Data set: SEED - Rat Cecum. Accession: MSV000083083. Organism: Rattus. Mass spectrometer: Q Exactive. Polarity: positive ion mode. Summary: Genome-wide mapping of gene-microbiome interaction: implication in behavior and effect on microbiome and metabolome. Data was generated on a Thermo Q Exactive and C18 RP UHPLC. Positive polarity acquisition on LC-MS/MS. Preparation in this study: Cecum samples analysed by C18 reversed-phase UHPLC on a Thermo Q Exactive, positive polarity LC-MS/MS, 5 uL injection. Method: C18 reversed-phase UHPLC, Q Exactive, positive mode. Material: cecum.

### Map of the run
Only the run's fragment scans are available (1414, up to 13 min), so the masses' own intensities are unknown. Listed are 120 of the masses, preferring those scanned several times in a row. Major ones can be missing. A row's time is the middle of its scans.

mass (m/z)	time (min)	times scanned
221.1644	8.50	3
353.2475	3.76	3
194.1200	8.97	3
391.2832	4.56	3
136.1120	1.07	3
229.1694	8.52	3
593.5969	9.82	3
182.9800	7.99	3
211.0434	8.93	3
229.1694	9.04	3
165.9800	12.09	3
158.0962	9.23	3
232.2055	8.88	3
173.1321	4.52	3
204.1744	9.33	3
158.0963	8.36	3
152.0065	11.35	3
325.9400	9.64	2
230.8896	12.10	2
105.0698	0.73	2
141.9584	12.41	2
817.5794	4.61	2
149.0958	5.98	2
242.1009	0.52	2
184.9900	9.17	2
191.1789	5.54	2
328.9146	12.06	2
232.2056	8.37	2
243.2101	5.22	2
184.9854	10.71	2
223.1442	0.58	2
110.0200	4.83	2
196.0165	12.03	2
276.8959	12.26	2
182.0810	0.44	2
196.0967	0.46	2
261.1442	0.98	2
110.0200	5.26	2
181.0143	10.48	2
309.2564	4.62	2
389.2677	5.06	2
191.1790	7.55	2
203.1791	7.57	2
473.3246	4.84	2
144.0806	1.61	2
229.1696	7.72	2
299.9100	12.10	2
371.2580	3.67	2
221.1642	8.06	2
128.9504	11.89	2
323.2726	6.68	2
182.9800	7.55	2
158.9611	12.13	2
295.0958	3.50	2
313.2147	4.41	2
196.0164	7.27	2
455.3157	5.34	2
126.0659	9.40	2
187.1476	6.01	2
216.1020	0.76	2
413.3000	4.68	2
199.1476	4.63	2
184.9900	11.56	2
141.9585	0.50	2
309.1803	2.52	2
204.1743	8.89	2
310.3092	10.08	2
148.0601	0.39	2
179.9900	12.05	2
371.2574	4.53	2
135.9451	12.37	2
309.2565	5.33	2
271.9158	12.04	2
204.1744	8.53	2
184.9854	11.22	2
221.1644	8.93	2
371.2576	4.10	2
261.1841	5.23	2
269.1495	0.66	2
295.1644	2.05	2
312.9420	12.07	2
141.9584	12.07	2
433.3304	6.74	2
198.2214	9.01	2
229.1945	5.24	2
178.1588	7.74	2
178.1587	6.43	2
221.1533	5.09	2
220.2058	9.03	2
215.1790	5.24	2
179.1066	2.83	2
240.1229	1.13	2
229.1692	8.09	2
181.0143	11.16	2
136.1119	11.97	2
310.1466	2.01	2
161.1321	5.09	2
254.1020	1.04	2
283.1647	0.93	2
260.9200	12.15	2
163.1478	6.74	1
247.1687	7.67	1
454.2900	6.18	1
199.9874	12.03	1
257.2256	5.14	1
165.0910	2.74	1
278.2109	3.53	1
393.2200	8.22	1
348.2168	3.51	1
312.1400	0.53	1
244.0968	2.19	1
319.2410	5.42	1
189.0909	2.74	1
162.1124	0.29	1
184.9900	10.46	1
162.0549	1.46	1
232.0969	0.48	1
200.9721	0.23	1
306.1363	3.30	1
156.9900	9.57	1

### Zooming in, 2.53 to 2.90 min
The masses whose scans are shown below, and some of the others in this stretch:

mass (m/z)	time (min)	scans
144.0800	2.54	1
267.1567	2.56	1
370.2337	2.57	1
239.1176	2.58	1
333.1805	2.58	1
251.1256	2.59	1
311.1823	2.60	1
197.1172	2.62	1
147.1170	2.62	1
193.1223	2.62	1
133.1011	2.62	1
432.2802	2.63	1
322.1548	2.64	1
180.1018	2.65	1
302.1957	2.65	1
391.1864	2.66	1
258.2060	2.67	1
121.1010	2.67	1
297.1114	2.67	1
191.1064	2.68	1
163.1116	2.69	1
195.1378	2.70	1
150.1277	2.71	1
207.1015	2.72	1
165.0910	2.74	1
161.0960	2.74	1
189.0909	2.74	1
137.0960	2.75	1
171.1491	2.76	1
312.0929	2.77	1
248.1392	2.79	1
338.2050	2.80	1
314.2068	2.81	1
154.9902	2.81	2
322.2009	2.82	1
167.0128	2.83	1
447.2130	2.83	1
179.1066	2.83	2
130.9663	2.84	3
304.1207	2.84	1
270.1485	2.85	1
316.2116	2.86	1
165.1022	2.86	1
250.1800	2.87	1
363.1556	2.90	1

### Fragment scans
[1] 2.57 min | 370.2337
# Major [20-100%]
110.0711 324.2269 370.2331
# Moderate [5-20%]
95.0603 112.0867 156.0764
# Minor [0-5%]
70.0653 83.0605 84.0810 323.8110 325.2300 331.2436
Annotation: Tentative composition C18H32N3O5+.
Peak formulas, by exact mass:
- 370.2331 precursor
- 324.2269 C17H30N3O3+ (loss of CH2O2)
- 156.0764 C6H10N3O2+
- 112.0867 C5H10N3+
- 110.0711 C5H8N3+
- 95.0603 C5H7N2+

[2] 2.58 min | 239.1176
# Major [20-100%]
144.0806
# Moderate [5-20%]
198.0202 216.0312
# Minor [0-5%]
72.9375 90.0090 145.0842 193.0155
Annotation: Candidate ion formulas, none certain: C15H15N2O+ 0.54. The first would be C15H14N2O as [M+H]+. By mass alone: 144.0806 C10H10N+.

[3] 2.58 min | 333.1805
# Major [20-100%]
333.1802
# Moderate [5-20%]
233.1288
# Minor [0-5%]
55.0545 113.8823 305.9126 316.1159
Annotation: C18H25N2O4+; most likely C18H24N2O4 as [M+H]+. No structure assigned.
Peak formulas, by exact mass:
- 333.1802 precursor
- 233.1288 C13H17N2O2+ (loss of C5H8O2)
- 55.0545 C4H7+

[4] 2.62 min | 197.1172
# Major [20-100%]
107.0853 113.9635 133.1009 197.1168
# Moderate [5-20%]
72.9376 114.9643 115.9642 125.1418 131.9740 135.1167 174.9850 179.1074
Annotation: C11H17O3+; most likely C11H16O3 as [M+H]+. No structure assigned. This scan alone may not settle the call.
Possible structures for C11H16O3 [M+H]+ (probability):
- Loliolide, CC1(C)CC(O)CC2(C)OC(=O)C=C12 (0.30)
- methyl 2-methyl-5-oxobicyclo[2.2.2]octane-2-carboxylate, COC(=O)C1(C)CC2CCC1CC2=O (0.06)
- 3-acetyl-3-(3-methylbut-2-enyl)oxolan-2-one, CC(=O)C1(CC=C(C)C)CCOC1=O (0.04)
- other (0.60)
Peak formulas, by exact mass:
- 197.1168 precursor
- 135.1167 C10H15+ (loss of CH2O3)
- 133.1009 C10H13+ (loss of CH2O2 + H2O)
- 107.0853 C8H11+ (loss of C3H6O3)

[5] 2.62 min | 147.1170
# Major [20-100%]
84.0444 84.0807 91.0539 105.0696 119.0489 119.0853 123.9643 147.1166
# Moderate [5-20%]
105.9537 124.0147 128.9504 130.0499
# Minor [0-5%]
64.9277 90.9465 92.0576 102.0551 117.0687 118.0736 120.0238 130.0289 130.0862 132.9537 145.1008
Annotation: Mass differences fit C2H4 to 119.0853, C3H6 to 105.0696, C4H8 to 91.0539. By mass alone: 145.1008 C11H13+, 119.0853 C9H11+, 105.0696 C8H9+, 91.0539 C7H7+. Possible markers: 91.0539 (benzyl or tropylium).

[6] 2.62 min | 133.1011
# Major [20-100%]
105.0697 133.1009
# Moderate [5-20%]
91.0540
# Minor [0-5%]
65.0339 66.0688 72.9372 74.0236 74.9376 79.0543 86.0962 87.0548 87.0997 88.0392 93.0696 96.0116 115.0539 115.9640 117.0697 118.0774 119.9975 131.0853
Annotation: Mass differences fit C2H4 to 105.0697, C3H6 to 91.0540. By mass alone: 131.0853 C10H11+, 105.0697 C8H9+, 91.0540 C7H7+. Possible markers: 91.0540 (benzyl or tropylium).

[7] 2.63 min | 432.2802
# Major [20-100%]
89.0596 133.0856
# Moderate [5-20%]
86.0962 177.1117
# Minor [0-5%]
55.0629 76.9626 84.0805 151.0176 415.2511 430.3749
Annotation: Likely Nonaethylene glycol, OCCOCCOCCOCCOCCOCCOCCOCCOCCO (C18H38O10, [M+NH4]+). Likely class: Organooxygen compounds.
Possible structures for C18H38O10 [M+NH4]+ (probability):
- Nonaethylene glycol, OCCOCCOCCOCCOCCOCCOCCOCCOCCO (0.86)
- other (0.14)
Peak formulas, by exact mass:
- 177.1117 C8H17O4+ (piece *CCOCCOCCOCCO)
- 133.0856 C6H13O3+ (piece *CCOCCOCCO)
- 89.0596 C4H9O2+ (piece *CCOCCO)

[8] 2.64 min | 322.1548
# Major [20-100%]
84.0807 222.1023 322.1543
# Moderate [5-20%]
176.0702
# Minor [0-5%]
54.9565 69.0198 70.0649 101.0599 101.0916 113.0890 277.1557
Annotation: Best formula C19H19N3O2 as [M+H]+; not identified further.
Peak formulas, by exact mass:
- 322.1543 precursor
- 222.1023 C14H12N3+ (loss of C5H8O2)
- 176.0702 C10H10NO2+ (loss of C9H10N2)
- 101.0599 C5H9O2+
- 84.0807 C5H10N+
- 70.0649 C4H8N+

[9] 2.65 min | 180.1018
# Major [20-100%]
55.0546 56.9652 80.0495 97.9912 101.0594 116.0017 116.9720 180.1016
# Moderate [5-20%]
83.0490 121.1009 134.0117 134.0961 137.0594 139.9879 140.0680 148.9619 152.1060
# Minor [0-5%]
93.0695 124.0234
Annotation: Tentative composition C10H14NO2+.

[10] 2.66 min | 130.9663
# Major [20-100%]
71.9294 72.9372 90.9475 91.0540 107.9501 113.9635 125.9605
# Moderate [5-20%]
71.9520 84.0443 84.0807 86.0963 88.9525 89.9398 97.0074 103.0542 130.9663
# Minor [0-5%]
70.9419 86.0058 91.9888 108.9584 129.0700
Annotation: Reads as inorganic or metal-containing ion.

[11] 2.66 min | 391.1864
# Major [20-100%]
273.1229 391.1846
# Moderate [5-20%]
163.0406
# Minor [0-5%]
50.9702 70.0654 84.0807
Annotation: By mass alone: 84.0807 C5H10N+, 70.0654 C4H8N+.

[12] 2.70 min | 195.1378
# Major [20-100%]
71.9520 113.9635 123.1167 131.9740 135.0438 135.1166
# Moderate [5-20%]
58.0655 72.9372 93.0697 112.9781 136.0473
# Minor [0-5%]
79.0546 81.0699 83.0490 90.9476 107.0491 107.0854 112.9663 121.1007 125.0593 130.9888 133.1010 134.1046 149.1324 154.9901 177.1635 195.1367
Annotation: C12H19O2+; most likely C12H18O2 as [M+H]+. No structure assigned. Much of the strong signal is not assigned to this ion.

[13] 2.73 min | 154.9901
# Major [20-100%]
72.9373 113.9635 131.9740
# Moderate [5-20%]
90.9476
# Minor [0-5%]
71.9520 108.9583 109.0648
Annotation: Reads as inorganic or metal-containing ion.

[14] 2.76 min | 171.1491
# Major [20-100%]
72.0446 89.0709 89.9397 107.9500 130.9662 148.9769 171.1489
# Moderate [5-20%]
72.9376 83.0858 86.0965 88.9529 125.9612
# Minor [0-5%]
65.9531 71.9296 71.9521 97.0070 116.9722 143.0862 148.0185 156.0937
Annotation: Tentative composition C9H19N2O+. Much of the strong signal is not assigned to this ion.

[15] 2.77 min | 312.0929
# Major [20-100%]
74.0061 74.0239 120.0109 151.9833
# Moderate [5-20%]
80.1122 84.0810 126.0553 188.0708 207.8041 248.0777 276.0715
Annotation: Candidate ion formulas, none certain: C11H22NO5S2+ 0.36. By mass alone: 84.0810 C5H10N+, 74.0239 C2H4NO2+.

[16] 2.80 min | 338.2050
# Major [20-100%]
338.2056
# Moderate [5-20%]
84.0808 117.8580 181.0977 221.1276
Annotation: C15H29N3NaO4+; most likely C15H29N3O4 as [M+Na]+. No structure assigned. This scan alone may not settle the call.
Peak formulas, by exact mass:
- 338.2056 precursor
- 221.1276 C12H17N2O2+
- 84.0808 C5H10N+

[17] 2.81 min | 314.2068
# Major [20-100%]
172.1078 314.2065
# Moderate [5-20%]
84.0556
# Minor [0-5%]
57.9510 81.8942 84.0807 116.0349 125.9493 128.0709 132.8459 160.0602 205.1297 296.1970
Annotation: C15H28N3O4+; most likely C15H27N3O4 as [M+H]+. No structure assigned.
Possible structures for C15H27N3O4 [M+H]+ (probability):
- CC(C)=CCCC(C(=O)O)C1CN(CC(O)CCO)C(=N)N1 (0.45)
- CC(C)CC1CC(C(=O)O)C2CN(CC(O)CCO)C(=N)N12 (in silico) (0.03)
- other (0.52)
Peak formulas, by exact mass:
- 314.2065 precursor
- 172.1078 C7H14N3O2+ (loss of C8H14O2)
- 84.0556 C3H6N3+

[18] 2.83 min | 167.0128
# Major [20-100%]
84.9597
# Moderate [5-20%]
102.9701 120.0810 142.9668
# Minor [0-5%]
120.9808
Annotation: Reads as calcium adduct ion (CaC5H7N2O2+).

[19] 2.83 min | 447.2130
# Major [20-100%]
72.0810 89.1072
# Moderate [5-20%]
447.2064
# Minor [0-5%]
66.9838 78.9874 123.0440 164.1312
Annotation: Candidate ion formulas, none certain: C23H31N2O7+ 0.12. By mass alone: 89.1072 C4H13N2+, 72.0810 C4H10N+.

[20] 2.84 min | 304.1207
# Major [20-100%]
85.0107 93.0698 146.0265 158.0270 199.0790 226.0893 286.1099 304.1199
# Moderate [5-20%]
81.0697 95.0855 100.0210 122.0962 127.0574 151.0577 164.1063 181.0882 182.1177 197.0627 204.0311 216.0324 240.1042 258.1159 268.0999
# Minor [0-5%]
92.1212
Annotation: The ion is C13H22NO5S+.
Peak formulas, by exact mass:
- 304.1199 precursor
- 286.1099 C13H20NO4S+ (loss of H2O)
- 268.0999 C13H18NO3S+ (loss of 2 H2O)
- 258.1159 C12H20NO3S+ (loss of CH2O2)
- 240.1042 C12H18NO2S+ (loss of CH2O2 + H2O)
- 226.0893 C11H16NO2S+ (loss of C2H6O3)
- 216.0324 C8H10NO4S+ (loss of C5H12O)
- 199.0790 C10H15O2S+ (loss of C3H7NO3)
- 197.0627 C10H13O2S+ (loss of C3H9NO3)
- 182.1177 C10H16NO2+ (loss of C3H6O3S)
- 181.0882 C7H17O3S+ (loss of C6H5NO2)
- 164.1063 C10H14NO+ (loss of C3H8O4S)
- 158.0270 C6H8NO2S+ (loss of C7H14O3)
- 151.0577 C9H11S+ (loss of C4H11NO5)
- 146.0265 C5H8NO2S+ (loss of C8H14O3)
- 127.0574 C7H11S+ (loss of C6H11NO5)
- 122.0962 C8H12N+ (loss of C5H10O5S)
- 100.0210 C4H6NS+
- 95.0855 C7H11+
- 93.0698 C7H9+
- 85.0107 C4H5S+
- 81.0697 C6H9+

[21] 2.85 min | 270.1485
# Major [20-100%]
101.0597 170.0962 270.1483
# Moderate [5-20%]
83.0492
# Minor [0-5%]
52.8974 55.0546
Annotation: C17H20NO2+; most likely C17H20NO2 as [M]+. No structure assigned.
Possible structures for C17H20NO2 [M]+ (probability):
- O=C(O)CCCC[n+]1ccc(Cc2ccccc2)cc1 (in silico) (0.09)
- O=C(O)CCCC[n+]1cccc(Cc2ccccc2)c1 (in silico) (0.08)
- other (0.83)
Peak formulas, by exact mass:
- 270.1483 precursor
- 170.0962 C12H12N+ (loss of C5H8O2)
- 101.0597 C5H9O2+ (loss of C12H11N)
- 83.0492 C5H7O+ (loss of C12H13NO)
- 55.0546 C4H7+

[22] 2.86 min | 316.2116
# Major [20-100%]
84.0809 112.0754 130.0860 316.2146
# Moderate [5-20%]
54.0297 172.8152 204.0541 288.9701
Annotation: C16H30NO5+; most likely C16H29NO5 as [M+H]+. No structure assigned.
Peak formulas, by exact mass:
- 316.2146 precursor
- 130.0860 C6H12NO2+ (loss of C10H18O3)
- 112.0754 C6H10NO+
- 84.0809 C5H10N+

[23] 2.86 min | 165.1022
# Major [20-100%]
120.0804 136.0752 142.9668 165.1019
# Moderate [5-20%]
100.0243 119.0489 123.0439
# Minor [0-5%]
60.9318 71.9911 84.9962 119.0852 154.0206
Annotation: Tentative composition C9H13N2O+.

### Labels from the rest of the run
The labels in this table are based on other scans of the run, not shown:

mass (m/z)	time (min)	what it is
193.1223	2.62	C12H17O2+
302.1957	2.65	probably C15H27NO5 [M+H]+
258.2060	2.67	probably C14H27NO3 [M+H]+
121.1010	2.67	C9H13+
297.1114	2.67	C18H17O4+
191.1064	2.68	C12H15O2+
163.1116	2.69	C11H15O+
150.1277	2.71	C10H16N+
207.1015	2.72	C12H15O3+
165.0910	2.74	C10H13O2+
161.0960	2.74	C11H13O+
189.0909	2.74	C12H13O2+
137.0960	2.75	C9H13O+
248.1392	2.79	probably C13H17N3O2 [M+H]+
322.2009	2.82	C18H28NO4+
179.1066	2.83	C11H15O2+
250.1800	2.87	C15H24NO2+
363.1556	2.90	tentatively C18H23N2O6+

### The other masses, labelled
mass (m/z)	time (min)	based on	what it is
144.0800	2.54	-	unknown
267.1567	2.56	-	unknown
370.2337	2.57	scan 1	tentatively C18H32N3O5+
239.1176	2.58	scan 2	unknown
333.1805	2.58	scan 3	probably C18H24N2O4 [M+H]+
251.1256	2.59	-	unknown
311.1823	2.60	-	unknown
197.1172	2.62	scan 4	probably C11H16O3 [M+H]+
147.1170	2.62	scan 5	unknown
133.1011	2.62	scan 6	unknown
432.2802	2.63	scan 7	likely Nonaethylene glycol, C18H38O10 [M+NH4]+, usually a lab contaminant
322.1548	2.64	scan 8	probably C19H19N3O2 [M+H]+
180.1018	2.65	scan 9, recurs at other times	tentatively C10H14NO2+ (perhaps background, or a peak's tail)
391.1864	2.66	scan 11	unknown
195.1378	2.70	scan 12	probably C12H18O2 [M+H]+ (the spectrum may be mixed)
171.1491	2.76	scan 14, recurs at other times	tentatively C9H19N2O+ (the spectrum may be mixed) (perhaps background, or a peak's tail)
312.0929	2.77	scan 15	unknown
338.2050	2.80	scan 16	probably C15H29N3O4 [M+Na]+
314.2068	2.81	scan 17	probably C15H27N3O4 [M+H]+
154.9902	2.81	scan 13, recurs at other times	probably an inorganic or metal-containing ion (perhaps background, or a peak's tail)
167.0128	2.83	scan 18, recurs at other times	probably a calcium adduct ion (perhaps background, or a peak's tail)
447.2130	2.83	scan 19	unknown
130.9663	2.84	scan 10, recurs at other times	probably an inorganic or metal-containing ion (perhaps background, or a peak's tail)
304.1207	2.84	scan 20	C13H22NO5S+
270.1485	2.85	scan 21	probably C17H20NO2 [M]+
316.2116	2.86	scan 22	probably C16H29NO5 [M+H]+
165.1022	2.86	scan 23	tentatively C9H13N2O+